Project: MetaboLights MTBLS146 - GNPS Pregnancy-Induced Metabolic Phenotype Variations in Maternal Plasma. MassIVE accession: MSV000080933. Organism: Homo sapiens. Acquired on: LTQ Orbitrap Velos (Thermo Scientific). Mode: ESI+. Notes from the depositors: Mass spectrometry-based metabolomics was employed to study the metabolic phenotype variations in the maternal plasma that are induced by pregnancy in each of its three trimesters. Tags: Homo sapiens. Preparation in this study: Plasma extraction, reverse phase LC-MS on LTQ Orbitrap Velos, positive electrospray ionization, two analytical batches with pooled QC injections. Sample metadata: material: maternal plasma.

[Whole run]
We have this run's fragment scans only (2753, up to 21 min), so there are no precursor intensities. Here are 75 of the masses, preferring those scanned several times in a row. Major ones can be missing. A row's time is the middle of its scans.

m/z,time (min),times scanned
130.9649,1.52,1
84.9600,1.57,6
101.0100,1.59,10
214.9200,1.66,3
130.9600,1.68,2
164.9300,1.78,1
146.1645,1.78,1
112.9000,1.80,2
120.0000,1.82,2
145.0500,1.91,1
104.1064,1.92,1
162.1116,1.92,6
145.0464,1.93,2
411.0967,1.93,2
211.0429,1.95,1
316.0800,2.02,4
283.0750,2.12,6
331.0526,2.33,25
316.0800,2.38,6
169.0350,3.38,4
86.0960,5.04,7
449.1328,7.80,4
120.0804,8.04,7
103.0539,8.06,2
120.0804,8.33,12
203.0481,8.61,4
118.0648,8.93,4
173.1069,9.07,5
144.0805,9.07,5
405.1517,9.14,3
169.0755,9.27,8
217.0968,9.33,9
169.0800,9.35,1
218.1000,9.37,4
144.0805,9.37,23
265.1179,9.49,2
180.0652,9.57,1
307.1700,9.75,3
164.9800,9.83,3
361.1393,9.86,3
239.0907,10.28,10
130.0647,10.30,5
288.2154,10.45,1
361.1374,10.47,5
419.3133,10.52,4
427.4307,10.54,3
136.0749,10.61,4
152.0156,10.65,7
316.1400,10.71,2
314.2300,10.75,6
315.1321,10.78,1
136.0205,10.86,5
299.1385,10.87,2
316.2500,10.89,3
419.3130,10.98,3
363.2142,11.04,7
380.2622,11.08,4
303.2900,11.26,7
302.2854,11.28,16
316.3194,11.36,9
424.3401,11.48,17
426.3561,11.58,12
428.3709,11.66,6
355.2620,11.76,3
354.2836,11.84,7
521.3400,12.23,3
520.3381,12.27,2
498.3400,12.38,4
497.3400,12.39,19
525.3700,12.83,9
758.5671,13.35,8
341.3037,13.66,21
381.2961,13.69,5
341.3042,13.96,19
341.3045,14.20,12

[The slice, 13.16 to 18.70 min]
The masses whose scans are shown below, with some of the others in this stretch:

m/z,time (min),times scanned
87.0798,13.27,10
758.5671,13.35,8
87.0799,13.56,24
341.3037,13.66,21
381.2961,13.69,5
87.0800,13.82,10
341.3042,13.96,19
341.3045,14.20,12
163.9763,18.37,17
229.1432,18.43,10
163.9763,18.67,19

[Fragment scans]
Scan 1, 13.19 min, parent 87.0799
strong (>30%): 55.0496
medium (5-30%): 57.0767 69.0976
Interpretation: Tentative composition C5H11O+. This scan alone may not settle the call. Some main peaks are unassigned, so the spectrum may be mixed.

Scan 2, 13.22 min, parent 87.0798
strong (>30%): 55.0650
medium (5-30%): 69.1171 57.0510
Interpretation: Tentative composition C5H11O+. This scan alone may not settle the call. Some main peaks are unassigned, so the spectrum may be mixed.

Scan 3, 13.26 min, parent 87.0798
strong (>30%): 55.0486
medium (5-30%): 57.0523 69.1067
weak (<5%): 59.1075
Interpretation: Ion formula C5H11O+; adduct and structure open. This scan alone may not settle the call. Some main peaks are unassigned, so the spectrum may be mixed.

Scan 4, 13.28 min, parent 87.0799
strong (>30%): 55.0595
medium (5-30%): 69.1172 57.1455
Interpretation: Ion formula C5H11O+; adduct and structure open. This scan alone may not settle the call. Some main peaks are unassigned, so the spectrum may be mixed.

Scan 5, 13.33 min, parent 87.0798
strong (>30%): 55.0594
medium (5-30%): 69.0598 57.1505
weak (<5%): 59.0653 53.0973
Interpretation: Tentative composition C5H11O+. This scan alone may not settle the call. Some main peaks are unassigned, so the spectrum may be mixed.

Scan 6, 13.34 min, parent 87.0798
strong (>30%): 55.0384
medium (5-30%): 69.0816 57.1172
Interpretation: Tentative composition C5H11O+. This scan alone may not settle the call. Some main peaks are unassigned, so the spectrum may be mixed.

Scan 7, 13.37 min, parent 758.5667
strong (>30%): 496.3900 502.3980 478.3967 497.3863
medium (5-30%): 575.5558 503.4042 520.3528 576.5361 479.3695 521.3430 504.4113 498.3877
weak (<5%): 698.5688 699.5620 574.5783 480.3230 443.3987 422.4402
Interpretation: Tentative composition C42H81NO8P+. This scan alone may not settle the call. Estimated probability 0.74.
Peak formulas, by exact mass:
- 576.5361 = C37H70NO3+
- 575.5558 = C35H76O3P+
- 502.3980 = C28H57NO4P+
- 496.3900 = C29H55NO3P+

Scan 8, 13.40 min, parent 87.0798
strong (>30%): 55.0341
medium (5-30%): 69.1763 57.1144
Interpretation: Tentative composition C5H11O+. This scan alone may not settle the call. Some main peaks are unassigned, so the spectrum may be mixed.

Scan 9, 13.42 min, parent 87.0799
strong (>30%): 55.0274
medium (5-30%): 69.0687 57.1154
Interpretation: Tentative composition C5H11O+. This scan alone may not settle the call. Some main peaks are unassigned, so the spectrum may be mixed.

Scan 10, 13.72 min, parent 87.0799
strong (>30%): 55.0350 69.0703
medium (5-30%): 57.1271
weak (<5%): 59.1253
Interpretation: Ion formula C5H11O+; adduct and structure open. This scan alone may not settle the call. Some main peaks are unassigned, so the spectrum may be mixed.

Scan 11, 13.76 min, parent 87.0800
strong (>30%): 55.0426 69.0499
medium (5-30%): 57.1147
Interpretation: Tentative composition C5H11O+. This scan alone may not settle the call. Some main peaks are unassigned, so the spectrum may be mixed.

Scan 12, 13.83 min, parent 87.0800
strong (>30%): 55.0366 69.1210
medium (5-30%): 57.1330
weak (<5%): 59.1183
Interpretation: Ion formula C5H11O+; adduct and structure open. This scan alone may not settle the call. Some main peaks are unassigned, so the spectrum may be mixed.

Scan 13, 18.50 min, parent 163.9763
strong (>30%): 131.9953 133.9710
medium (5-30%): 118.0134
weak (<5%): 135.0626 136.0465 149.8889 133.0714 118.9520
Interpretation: Likely inorganic or metal-containing ion. This scan alone may not settle the call. Estimated probability 0.75.

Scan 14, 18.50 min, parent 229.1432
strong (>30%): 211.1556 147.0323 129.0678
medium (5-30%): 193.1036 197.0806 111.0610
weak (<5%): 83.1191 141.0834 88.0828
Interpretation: Tentative composition C12H21O4+. This scan alone may not settle the call. Some main peaks are unassigned, so the spectrum may be mixed.

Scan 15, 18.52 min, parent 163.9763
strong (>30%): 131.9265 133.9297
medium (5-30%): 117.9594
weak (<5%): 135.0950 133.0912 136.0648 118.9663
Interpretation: Likely inorganic or metal-containing ion. This scan alone may not settle the call. Estimated probability 0.76.

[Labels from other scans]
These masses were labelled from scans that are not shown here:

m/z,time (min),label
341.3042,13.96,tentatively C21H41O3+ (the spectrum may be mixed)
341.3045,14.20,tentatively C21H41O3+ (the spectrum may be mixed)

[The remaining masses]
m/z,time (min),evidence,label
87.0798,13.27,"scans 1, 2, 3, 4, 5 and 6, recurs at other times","tentatively C5H11O+ (the spectrum may be mixed) (perhaps background, or a peak's tail)"
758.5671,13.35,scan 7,tentatively C42H81NO8P+
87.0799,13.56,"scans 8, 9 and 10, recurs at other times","tentatively C5H11O+ (the spectrum may be mixed) (perhaps background, or a peak's tail)"
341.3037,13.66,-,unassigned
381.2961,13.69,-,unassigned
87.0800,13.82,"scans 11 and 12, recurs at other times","tentatively C5H11O+ (the spectrum may be mixed) (perhaps background, or a peak's tail)"
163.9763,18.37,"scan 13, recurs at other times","probably an inorganic or metal-containing ion (perhaps background, or a peak's tail)"
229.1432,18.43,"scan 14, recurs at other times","tentatively C12H21O4+ (the spectrum may be mixed) (perhaps background, or a peak's tail)"
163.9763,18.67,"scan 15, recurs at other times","probably an inorganic or metal-containing ion (perhaps background, or a peak's tail)"